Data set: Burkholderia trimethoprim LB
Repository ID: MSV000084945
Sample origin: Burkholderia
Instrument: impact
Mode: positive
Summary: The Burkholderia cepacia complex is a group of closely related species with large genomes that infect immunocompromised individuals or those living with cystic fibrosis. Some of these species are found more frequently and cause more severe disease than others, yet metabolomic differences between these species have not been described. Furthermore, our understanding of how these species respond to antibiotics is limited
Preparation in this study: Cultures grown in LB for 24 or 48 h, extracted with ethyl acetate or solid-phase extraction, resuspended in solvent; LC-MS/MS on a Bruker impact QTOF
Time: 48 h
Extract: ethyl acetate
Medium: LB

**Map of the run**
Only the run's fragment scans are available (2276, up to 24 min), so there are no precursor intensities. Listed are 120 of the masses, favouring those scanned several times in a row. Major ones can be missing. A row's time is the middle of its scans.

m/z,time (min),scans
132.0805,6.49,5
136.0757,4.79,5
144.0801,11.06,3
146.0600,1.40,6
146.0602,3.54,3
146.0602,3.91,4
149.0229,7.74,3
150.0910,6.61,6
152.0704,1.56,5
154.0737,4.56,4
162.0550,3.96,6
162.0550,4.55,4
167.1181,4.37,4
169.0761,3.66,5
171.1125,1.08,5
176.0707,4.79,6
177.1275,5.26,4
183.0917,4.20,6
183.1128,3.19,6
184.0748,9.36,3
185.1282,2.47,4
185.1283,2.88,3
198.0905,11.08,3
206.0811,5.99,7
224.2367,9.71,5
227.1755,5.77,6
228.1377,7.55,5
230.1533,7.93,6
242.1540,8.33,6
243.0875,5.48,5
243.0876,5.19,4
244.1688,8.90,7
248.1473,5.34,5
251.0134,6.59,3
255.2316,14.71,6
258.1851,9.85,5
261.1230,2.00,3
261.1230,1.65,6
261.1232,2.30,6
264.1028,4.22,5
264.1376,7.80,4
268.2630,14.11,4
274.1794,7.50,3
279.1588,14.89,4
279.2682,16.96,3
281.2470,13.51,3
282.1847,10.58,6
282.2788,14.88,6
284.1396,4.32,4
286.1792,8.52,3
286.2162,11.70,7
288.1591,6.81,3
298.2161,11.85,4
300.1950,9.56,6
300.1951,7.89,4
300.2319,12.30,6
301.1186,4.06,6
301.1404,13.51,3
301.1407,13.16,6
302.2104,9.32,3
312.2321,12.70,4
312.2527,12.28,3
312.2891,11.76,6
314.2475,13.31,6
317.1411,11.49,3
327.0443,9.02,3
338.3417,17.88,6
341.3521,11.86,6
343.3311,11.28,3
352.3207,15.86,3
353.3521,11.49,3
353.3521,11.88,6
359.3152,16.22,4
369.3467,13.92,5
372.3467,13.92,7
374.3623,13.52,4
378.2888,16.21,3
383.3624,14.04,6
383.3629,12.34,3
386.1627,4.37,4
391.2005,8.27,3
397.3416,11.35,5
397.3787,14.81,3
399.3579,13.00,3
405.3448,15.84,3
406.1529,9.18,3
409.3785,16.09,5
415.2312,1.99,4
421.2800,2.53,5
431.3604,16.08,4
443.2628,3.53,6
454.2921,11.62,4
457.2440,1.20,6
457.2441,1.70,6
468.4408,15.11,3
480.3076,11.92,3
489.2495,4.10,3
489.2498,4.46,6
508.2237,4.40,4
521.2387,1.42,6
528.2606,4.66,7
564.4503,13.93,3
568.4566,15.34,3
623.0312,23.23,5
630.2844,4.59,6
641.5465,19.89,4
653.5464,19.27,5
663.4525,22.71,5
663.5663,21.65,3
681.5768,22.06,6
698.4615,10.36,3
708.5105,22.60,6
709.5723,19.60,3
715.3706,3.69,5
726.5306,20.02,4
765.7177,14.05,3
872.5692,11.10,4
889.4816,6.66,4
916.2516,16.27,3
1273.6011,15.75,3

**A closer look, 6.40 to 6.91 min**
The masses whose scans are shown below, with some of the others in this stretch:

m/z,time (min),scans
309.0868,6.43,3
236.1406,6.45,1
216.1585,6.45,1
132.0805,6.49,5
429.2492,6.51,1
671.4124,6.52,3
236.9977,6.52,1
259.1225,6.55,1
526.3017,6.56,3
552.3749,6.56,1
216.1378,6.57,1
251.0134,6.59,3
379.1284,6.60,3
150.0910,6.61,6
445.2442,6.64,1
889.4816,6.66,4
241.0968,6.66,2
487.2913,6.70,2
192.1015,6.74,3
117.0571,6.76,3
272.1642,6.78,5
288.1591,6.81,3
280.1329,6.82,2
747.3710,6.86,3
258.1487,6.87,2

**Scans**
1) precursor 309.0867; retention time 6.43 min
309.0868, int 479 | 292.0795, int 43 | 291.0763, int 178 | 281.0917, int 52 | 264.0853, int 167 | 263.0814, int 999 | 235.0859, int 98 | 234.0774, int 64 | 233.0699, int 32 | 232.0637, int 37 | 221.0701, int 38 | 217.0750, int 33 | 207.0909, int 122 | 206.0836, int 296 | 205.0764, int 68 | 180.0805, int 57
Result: [M+H]+ of C17H12N2O4, probably Flazin, O=C(O)c1cc2c([nH]c3ccccc32)c(-c2ccc(CO)o2)n1. Confidence 0.81. Likely class: Harmala alkaloids.
Peak formulas, by exact mass: 180.0805 = C13H10N+; 205.0764 = C14H9N2+; 206.0836 = C14H10N2+•; 207.0909 = C14H11N2+; 235.0859 = C15H11N2O+ (C2H2O3 lost); 263.0814 = C16H11N2O2+ (CH2O2 lost); 281.0917 = C16H13N2O3+ (CO lost); 291.0763 = C17H11N2O3+ (H2O lost); 309.0868 = C17H13N2O4+ precursor
Possible structures for C17H12N2O4 [M+H]+ (probability): Flazin, O=C(O)c1cc2c([nH]c3ccccc32)c(-c2ccc(CO)o2)n1, p=0.81; not listed, p=0.19

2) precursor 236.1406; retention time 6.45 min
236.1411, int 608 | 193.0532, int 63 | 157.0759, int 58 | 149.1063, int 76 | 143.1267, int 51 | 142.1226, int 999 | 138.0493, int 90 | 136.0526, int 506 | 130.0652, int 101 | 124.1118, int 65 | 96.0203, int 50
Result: Small ions: 130.0652 C9H8N+, 124.1118 C8H14N+.

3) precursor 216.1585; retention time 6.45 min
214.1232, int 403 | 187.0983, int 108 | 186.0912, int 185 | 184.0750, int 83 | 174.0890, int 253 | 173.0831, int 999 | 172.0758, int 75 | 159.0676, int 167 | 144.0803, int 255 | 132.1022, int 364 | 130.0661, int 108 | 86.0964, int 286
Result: Small ions: 132.1022 C6H14NO2+, 86.0964 C5H12N+.

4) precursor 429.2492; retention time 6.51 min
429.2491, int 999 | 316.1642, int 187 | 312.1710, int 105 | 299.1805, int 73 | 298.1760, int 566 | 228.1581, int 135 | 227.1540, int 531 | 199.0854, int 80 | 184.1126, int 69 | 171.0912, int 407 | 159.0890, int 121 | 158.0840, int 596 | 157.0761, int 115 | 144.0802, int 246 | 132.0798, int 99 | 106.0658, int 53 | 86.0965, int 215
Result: Ion C23H33N4O4+, likely [M+H]+ of C23H32N4O4; structure open. Confidence 0.84.
Peak formulas, by exact mass: 86.0965 = C5H12N+; 106.0658 = C7H8N+; 132.0798 = C9H10N+; 144.0802 = C10H10N+; 157.0761 = C10H9N2+; 158.0840 = C10H10N2+•; 171.0912 = C11H11N2+; 184.1126 = C13H14N+; 199.0854 = C12H11N2O+; 227.1540 = C15H19N2+; 298.1760 = C14H24N3O4+; 312.1710 = C18H22N3O2+; 316.1642 = C17H22N3O3+; 429.2491 = C23H33N4O4+ precursor

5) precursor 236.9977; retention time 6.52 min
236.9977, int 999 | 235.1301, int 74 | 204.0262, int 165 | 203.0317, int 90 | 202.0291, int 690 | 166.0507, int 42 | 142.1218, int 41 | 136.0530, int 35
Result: Ion C11H7Cl2N2+, likely [M+H]+ of C11H6Cl2N2; structure open. Confidence 0.94.
Peak formulas, by exact mass: 202.0291 = C11H7ClN2+•; 236.9977 = C11H7Cl2N2+ precursor
Possible structures for C11H6Cl2N2 [M+H]+ (probability): 7,8-dichloropyrido[1,2-a]benzimidazole, Clc1cc2nc3ccccn3c2cc1Cl, p=0.08; 1,6-dichloro-9H-pyrido[3,4-b]indole, Clc1ccc2[nH]c3c(Cl)nccc3c2c1, p=0.05; not listed, p=0.87

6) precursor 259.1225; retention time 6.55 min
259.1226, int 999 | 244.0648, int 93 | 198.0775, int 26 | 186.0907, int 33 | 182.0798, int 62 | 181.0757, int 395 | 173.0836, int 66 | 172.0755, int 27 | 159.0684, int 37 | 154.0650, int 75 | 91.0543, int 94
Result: Ion C18H15N2+, likely [M+H]+ of C18H14N2; structure open. A better scan would help confirm this. Confidence 0.72.
Peak formulas, by exact mass: 91.0543 = C7H7+; 154.0650 = C11H8N+; 181.0757 = C12H9N2+ (C6H6 lost); 259.1226 = C18H15N2+ precursor
Possible structures for C18H14N2 [M+H]+ (probability): 1-benzyl-9H-pyrido[3,4-b]indole, c1ccc(Cc2nccc3c2[nH]c2ccccc23)cc1, p=0.04; Marinoquinoline C, c1ccc(Cc2nc3ccccc3c3cc[nH]c23)cc1, p=0.03; 4-benzylpyrrolo[1,2-a]quinoxaline, c1ccc(Cc2nc3ccccc3n3cccc23)cc1, p=0.03; not listed, p=0.90

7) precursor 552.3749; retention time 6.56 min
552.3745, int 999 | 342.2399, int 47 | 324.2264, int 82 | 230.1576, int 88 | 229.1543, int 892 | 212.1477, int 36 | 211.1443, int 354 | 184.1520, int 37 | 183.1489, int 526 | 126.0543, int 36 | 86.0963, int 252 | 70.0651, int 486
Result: Ion C28H50N5O6+, likely [M+H]+ of C28H49N5O6; structure open. Confidence 0.97.
Peak formulas, by exact mass: 70.0651 = C4H8N+; 86.0963 = C5H12N+; 126.0543 = C6H8NO2+; 183.1489 = C10H19N2O+; 211.1443 = C11H19N2O2+; 229.1543 = C11H21N2O3+; 324.2264 = C17H30N3O3+; 552.3745 = C28H50N5O6+ precursor
Possible structures for C28H49N5O6 [M+H]+ (probability): CC(C)CC(N)C(=O)N1CCCC1C(=O)NC(CC(C)C)C(=O)N1CCCC1C(=O)NC(CC(C)C)C(=O)O, p=0.20; CCC(C)C(N)C(=O)N1CCCC1C(=O)NC(C(=O)N1CCCC1C(=O)NC(C(=O)O)C(C)CC)C(C)CC (in silico), p=0.10; not listed, p=0.70

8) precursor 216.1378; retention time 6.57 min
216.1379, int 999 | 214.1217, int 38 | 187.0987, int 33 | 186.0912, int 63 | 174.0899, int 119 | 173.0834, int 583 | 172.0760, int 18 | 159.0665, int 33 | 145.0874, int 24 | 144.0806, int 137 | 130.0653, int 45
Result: Tentatively 2-butyl-3-methyl-1H-quinolin-4-one, CCCCc1[nH]c2ccccc2c(=O)c1C or a related isomer (C14H17NO, [M+H]+). Confidence 0.52.
Peak formulas, by exact mass: 130.0653 = C9H8N+ (C5H10O lost); 144.0806 = C10H10N+ (C4H8O lost); 173.0834 = C11H11NO+•; 186.0912 = C12H12NO+ (C2H6 lost); 216.1379 = C14H18NO+ precursor
Possible structures for C14H17NO [M+H]+ (probability): 2-butyl-3-methyl-1H-quinolin-4-one, CCCCc1[nH]c2ccccc2c(=O)c1C, p=0.44; not listed, p=0.56

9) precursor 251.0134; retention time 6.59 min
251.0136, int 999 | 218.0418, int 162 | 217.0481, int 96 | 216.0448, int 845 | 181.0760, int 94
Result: Ion C12H9Cl2N2+, likely [M+H]+ of C12H8Cl2N2; structure open. Confidence 0.97.
Peak formulas, by exact mass: 181.0760 = C12H9N2+ (Cl2 lost); 216.0448 = C12H9ClN2+•; 251.0136 = C12H9Cl2N2+ precursor

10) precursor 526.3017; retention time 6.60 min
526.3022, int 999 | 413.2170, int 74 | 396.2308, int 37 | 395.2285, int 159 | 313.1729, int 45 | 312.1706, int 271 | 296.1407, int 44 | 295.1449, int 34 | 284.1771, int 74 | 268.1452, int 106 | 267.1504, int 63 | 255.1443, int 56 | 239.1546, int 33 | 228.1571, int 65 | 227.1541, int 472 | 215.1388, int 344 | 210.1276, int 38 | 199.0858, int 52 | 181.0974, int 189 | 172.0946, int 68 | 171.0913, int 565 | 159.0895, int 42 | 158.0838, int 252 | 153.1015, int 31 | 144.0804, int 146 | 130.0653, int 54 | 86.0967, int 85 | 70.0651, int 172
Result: Ion formula probably C28H40N5O5+. Confidence 0.66.
Peak formulas, by exact mass: 70.0651 = C4H8N+; 86.0967 = C5H12N+; 130.0653 = C9H8N+; 144.0804 = C10H10N+; 153.1015 = C8H13N2O+; 158.0838 = C10H10N2+•; 171.0913 = C11H11N2+; 181.0974 = C9H13N2O2+; 199.0858 = C12H11N2O+; 210.1276 = C15H16N+; 215.1388 = C10H19N2O3+; 227.1541 = C15H19N2+; 239.1546 = C16H19N2+; 255.1443 = C11H19N4O3+; 267.1504 = C17H19N2O+; 268.1452 = C16H18N3O+; 295.1449 = C18H19N2O2+; 312.1706 = C18H22N3O2+; 395.2285 = C19H31N4O5+; 413.2170 = C22H29N4O4+; 526.3022 = C28H40N5O5+ precursor
Possible structures for C28H39N5O5 [M+H]+ (probability): CC(C)CC1NC(C(=O)NCC(=O)N2CCCC2C(=O)NC(C(=O)O)C(C)C)Cc2c[nH]c3cccc1c23 (in silico), p=0.11; not listed, p=0.89

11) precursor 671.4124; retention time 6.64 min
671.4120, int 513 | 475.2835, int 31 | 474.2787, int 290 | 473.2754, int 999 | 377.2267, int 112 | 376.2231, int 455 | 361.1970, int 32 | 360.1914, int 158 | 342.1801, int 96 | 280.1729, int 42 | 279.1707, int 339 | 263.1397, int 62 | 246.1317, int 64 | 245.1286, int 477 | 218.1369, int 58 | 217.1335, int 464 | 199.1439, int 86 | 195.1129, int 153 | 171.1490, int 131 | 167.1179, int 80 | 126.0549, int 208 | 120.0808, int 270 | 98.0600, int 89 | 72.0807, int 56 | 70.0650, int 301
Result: Tentatively CC(C)CC(NC(=O)C(Cc1ccccc1)NC(=O)C1CCCN1C(=O)C1CCCN1C(=O)C(NC(=O)C(N)C(C)C)C(C)C)C(=O)O or a related isomer (C35H54N6O7, [M+H]+). Confidence 0.57.
Peak formulas, by exact mass: 70.0650 = C4H8N+; 72.0807 = C4H10N+; 98.0600 = C5H8NO+; 120.0808 = C8H10N+; 126.0549 = C6H8NO2+; 167.1179 = C9H15N2O+; 171.1490 = C9H19N2O+; 195.1129 = C10H15N2O2+; 199.1439 = C10H19N2O2+; 217.1335 = C13H17N2O+; 245.1286 = C14H17N2O2+; 263.1397 = C14H19N2O3+; 279.1707 = C15H23N2O3+; 342.1801 = C19H24N3O3+; 360.1914 = C19H26N3O4+; 376.2231 = C20H30N3O4+; 473.2754 = C25H37N4O5+; 671.4120 = C35H55N6O7+ precursor

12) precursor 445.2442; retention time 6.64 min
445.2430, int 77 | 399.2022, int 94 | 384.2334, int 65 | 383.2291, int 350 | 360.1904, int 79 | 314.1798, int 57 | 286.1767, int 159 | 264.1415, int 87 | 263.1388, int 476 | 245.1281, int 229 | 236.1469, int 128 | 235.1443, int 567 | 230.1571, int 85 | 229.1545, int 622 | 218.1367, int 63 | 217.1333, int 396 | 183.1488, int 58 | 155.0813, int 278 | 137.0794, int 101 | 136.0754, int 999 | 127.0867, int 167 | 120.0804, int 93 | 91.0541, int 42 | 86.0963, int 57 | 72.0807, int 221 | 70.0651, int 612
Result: Candidate ion formulas, none certain: C23H33N4O5+, score 0.21. Small ions: 127.0867 C6H11N2O+, 120.0804 C8H10N+, 86.0963 C5H12N+, 72.0807 C4H10N+, 70.0651 C4H8N+.

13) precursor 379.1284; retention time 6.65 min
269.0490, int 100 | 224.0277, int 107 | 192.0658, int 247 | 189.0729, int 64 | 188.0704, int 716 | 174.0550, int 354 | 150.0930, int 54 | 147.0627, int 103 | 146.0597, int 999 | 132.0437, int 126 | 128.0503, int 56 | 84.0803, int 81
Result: Ion formula probably C21H19N2O5+. Confidence 0.83.
Peak formulas, by exact mass: 84.0803 = C5H10N+; 128.0503 = C9H6N+; 132.0437 = C8H6NO+; 146.0597 = C9H8NO+; 174.0550 = C10H8NO2+; 188.0704 = C11H10NO2+; 192.0658 = C10H10NO3+

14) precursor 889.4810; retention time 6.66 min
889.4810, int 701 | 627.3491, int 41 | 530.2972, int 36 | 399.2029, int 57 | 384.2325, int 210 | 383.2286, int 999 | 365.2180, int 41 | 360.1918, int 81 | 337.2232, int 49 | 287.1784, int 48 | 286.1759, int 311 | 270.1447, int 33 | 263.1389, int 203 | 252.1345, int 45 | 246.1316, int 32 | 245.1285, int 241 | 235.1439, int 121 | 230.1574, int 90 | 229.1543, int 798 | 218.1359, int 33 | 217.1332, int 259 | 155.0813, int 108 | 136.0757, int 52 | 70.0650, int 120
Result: Tentatively CCC(C)C(NC(=O)C1CCCN1C(=O)CNC(=O)C1CCCN1C(=O)C(Cc1ccccc1)NC(=O)C1CCCN1C(=O)C(Cc1ccc(O)cc1)NC(=O)C(N)C(C)C)C(=O)O or a related isomer (C46H64N8O10, [M+H]+). Confidence 0.51. Likely class: Carboxylic acids and derivatives.
Peak formulas, by exact mass: 70.0650 = C4H8N+; 136.0757 = C8H10NO+; 155.0813 = C7H11N2O2+; 217.1332 = C13H17N2O+; 229.1543 = C11H21N2O3+; 235.1439 = C13H19N2O2+; 245.1285 = C14H17N2O2+; 252.1345 = C12H18N3O3+; 263.1389 = C14H19N2O3+; 889.4810 = C46H65N8O10+ precursor
Possible structures for C46H64N8O10 [M+H]+ (probability): CCC(C)C(NC(=O)C1CCCN1C(=O)CNC(=O)C1CCCN1C(=O)C(Cc1ccccc1)NC(=O)C1CCCN1C(=O)C(Cc1ccc(O)cc1)NC(=O)C(N)C(C)C)C(=O)O, p=0.38; not listed, p=0.62

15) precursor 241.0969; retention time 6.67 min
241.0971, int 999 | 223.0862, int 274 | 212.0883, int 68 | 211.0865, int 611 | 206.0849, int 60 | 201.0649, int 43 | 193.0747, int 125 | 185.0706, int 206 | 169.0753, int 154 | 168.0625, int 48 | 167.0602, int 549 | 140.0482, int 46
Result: Ion C14H13N2O2+, likely [M+H]+ of C14H12N2O2; structure open. Confidence 1.00.
Peak formulas, by exact mass: 167.0602 = C11H7N2+ (C3H6O2 lost); 169.0753 = C11H9N2+ (C3H4O2 lost); 185.0706 = C11H9N2O+ (C3H4O lost); 201.0649 = C11H9N2O2+ (C3H4 lost); 211.0865 = C13H11N2O+ (CH2O lost); 223.0862 = C14H11N2O+ (H2O lost); 241.0971 = C14H13N2O2+ precursor
Possible structures for C14H12N2O2 [M+H]+ (probability): 3-hydroxy-1-(9H-pyrido[3,4-b]indol-1-yl)propan-1-one, O=C(CCO)c1nccc2c1[nH]c1ccccc12 (in silico), p=0.19; not listed, p=0.81

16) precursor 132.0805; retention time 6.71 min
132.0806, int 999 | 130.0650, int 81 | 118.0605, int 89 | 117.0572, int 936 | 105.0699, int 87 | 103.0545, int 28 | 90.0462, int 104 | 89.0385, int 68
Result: The ion is C9H10N+. Confidence 1.00.
Peak formulas, by exact mass: 89.0385 = C7H5+ (C2H5N lost); 90.0462 = C7H6+•; 105.0699 = C8H9+ (HCN lost); 117.0572 = C8H7N+•; 132.0806 = C9H10N+ precursor

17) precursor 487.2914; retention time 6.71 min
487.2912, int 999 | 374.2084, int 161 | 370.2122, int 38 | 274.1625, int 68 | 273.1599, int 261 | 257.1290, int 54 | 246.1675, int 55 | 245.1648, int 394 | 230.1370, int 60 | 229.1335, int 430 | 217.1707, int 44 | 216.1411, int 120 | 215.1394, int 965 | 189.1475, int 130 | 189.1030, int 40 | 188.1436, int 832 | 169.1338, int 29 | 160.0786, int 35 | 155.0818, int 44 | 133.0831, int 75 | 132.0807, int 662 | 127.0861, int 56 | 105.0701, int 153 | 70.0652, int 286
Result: Ion C26H39N4O5+, likely [M+H]+ of C26H38N4O5; structure open. Confidence 0.77.
Peak formulas, by exact mass: 70.0652 = C4H8N+; 105.0701 = C8H9+; 127.0861 = C6H11N2O+; 132.0807 = C9H10N+; 155.0818 = C7H11N2O2+; 188.1436 = C13H18N+; 189.1030 = C11H13N2O+; 215.1394 = C10H19N2O3+; 217.1707 = C14H21N2+; 229.1335 = C14H17N2O+; 245.1648 = C15H21N2O+; 257.1290 = C15H17N2O2+; 273.1599 = C16H21N2O2+; 374.2084 = C20H28N3O4+; 487.2912 = C26H39N4O5+ precursor

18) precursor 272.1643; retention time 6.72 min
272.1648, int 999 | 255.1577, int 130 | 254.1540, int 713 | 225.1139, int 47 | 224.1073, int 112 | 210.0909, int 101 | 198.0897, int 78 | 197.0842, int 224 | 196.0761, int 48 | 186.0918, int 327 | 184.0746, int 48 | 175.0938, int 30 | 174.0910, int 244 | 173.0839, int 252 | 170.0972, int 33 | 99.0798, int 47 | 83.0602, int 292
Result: Ion C17H22NO2+, likely [M+H]+ of C17H21NO2; structure open. Confidence 0.89.
Peak formulas, by exact mass: 99.0798 = C6H11O+; 170.0972 = C12H12N+; 173.0839 = C11H11NO+•; 174.0910 = C11H12NO+ (C6H10O lost); 186.0918 = C12H12NO+ (C5H10O lost); 197.0842 = C13H11NO+•; 210.0909 = C14H12NO+; 224.1073 = C15H14NO+; 254.1540 = C17H20NO+ (H2O lost); 272.1648 = C17H22NO2+ precursor

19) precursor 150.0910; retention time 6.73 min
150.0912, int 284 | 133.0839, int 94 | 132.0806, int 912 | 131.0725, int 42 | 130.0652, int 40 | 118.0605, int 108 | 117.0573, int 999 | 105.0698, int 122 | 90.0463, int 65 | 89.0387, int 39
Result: The ion is C9H12NO+. Confidence 1.00.
Peak formulas, by exact mass: 105.0698 = C8H9+ (CH3NO lost); 117.0573 = C8H7N+•; 132.0806 = C9H10N+ (H2O lost); 150.0912 = C9H12NO+ precursor

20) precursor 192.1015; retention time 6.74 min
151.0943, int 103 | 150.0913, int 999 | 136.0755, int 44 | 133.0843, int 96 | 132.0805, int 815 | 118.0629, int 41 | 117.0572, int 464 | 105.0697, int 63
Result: The ion is C11H14NO2+. Confidence 1.00. Likely class: Pyridines and derivatives.
Peak formulas, by exact mass: 105.0697 = C8H9+ (C3H5NO2 lost); 117.0572 = C8H7N+•; 132.0805 = C9H10N+ (C2H4O2 lost); 136.0755 = C8H10NO+ (C3H4O lost); 150.0913 = C9H12NO+ (C2H2O lost)

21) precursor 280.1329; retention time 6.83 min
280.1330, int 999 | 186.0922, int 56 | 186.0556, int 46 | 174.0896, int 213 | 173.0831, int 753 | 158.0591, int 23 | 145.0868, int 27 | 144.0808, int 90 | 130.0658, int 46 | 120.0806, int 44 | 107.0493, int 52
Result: Ion C18H18NO2+, likely [M+H]+ of C18H17NO2; structure open. Confidence 0.85. Likely class: Quinolines and derivatives.
Peak formulas, by exact mass: 107.0493 = C7H7O+; 120.0806 = C8H10N+; 130.0658 = C9H8N+; 144.0808 = C10H10N+; 173.0831 = C11H11NO+•; 186.0556 = C11H8NO2+ (C7H10 lost); 186.0922 = C12H12NO+ (C6H6O lost); 280.1330 = C18H18NO2+ precursor

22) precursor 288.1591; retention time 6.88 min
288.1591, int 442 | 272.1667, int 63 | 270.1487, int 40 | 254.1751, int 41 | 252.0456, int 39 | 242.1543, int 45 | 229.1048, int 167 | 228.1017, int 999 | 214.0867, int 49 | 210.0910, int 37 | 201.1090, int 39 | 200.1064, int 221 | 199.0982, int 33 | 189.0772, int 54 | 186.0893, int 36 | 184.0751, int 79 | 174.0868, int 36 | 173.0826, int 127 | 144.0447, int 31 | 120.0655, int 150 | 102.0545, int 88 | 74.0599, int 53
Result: Ion C17H22NO3+, likely [M+H]+ of C17H21NO3; structure open. Confidence 0.84.
Peak formulas, by exact mass: 74.0599 = C3H8NO+; 102.0545 = C4H8NO2+; 120.0655 = C4H10NO3+; 173.0826 = C11H11NO+•; 184.0751 = C12H10NO+; 200.1064 = C13H14NO+ (C4H8O2 lost); 214.0867 = C13H12NO2+ (C4H10O lost); 228.1017 = C14H14NO2+ (C3H8O lost); 242.1543 = C16H20NO+ (CH2O2 lost); 288.1591 = C17H22NO3+ precursor

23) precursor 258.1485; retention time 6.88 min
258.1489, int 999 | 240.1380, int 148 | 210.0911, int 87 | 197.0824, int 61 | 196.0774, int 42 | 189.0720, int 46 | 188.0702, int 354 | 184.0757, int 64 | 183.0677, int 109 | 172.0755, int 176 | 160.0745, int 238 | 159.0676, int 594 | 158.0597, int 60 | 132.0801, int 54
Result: Ion C16H20NO2+, likely [M+H]+ of C16H19NO2; structure open. Confidence 0.81.
Peak formulas, by exact mass: 132.0801 = C9H10N+; 158.0597 = C10H8NO+; 159.0676 = C10H9NO+•; 172.0755 = C11H10NO+ (C5H10O lost); 183.0677 = C12H9NO+•; 184.0757 = C12H10NO+ (C4H10O lost); 188.0702 = C11H10NO2+ (C5H10 lost); 197.0824 = C13H11NO+•; 210.0911 = C14H12NO+; 240.1380 = C16H18NO+ (H2O lost); 258.1489 = C16H20NO2+ precursor

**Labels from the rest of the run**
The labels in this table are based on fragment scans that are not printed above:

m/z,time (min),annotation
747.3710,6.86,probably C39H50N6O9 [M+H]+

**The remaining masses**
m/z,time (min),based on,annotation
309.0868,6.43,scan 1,"likely Flazin, C17H12N2O4 [M+H]+"
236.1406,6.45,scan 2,not assigned
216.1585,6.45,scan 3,not assigned
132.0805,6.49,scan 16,C9H10N+
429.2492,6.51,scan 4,probably C23H32N4O4 [M+H]+
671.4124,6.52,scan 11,"tentatively CC(C)CC(NC(=O)C(Cc1ccccc1)NC(=O)C1CCCN1C(=O)C1CCCN1C(=O)C(NC(=O)C(N)C(C)C)C(C)C)C(=O)O or an isomer, C35H54N6O7 [M+H]+"
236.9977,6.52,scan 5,probably C11H6Cl2N2 [M+H]+
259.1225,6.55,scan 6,probably C18H14N2 [M+H]+
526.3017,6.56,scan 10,tentatively C28H40N5O5+
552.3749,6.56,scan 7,probably C28H49N5O6 [M+H]+
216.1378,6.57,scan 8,"tentatively 2-butyl-3-methyl-1H-quinolin-4-one or an isomer, C14H17NO [M+H]+"
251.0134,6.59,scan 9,probably C12H8Cl2N2 [M+H]+
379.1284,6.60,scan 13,tentatively C21H19N2O5+
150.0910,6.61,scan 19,C9H12NO+
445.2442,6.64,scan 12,not assigned
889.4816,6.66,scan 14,"tentatively CCC(C)C(NC(=O)C1CCCN1C(=O)CNC(=O)C1CCCN1C(=O)C(Cc1ccccc1)NC(=O)C1CCCN1C(=O)C(Cc1ccc(O)cc1)NC(=O)C(N)C(C)C)C(=O)O or an isomer, C46H64N8O10 [M+H]+"
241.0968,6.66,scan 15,probably C14H12N2O2 [M+H]+
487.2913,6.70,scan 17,probably C26H38N4O5 [M+H]+
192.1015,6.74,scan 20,C11H14NO2+
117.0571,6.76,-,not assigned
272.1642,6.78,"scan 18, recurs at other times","probably C17H21NO2 [M+H]+ (perhaps background, or a peak's tail)"
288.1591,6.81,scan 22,probably C17H21NO3 [M+H]+
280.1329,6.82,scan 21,probably C18H17NO2 [M+H]+
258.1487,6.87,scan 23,probably C16H19NO2 [M+H]+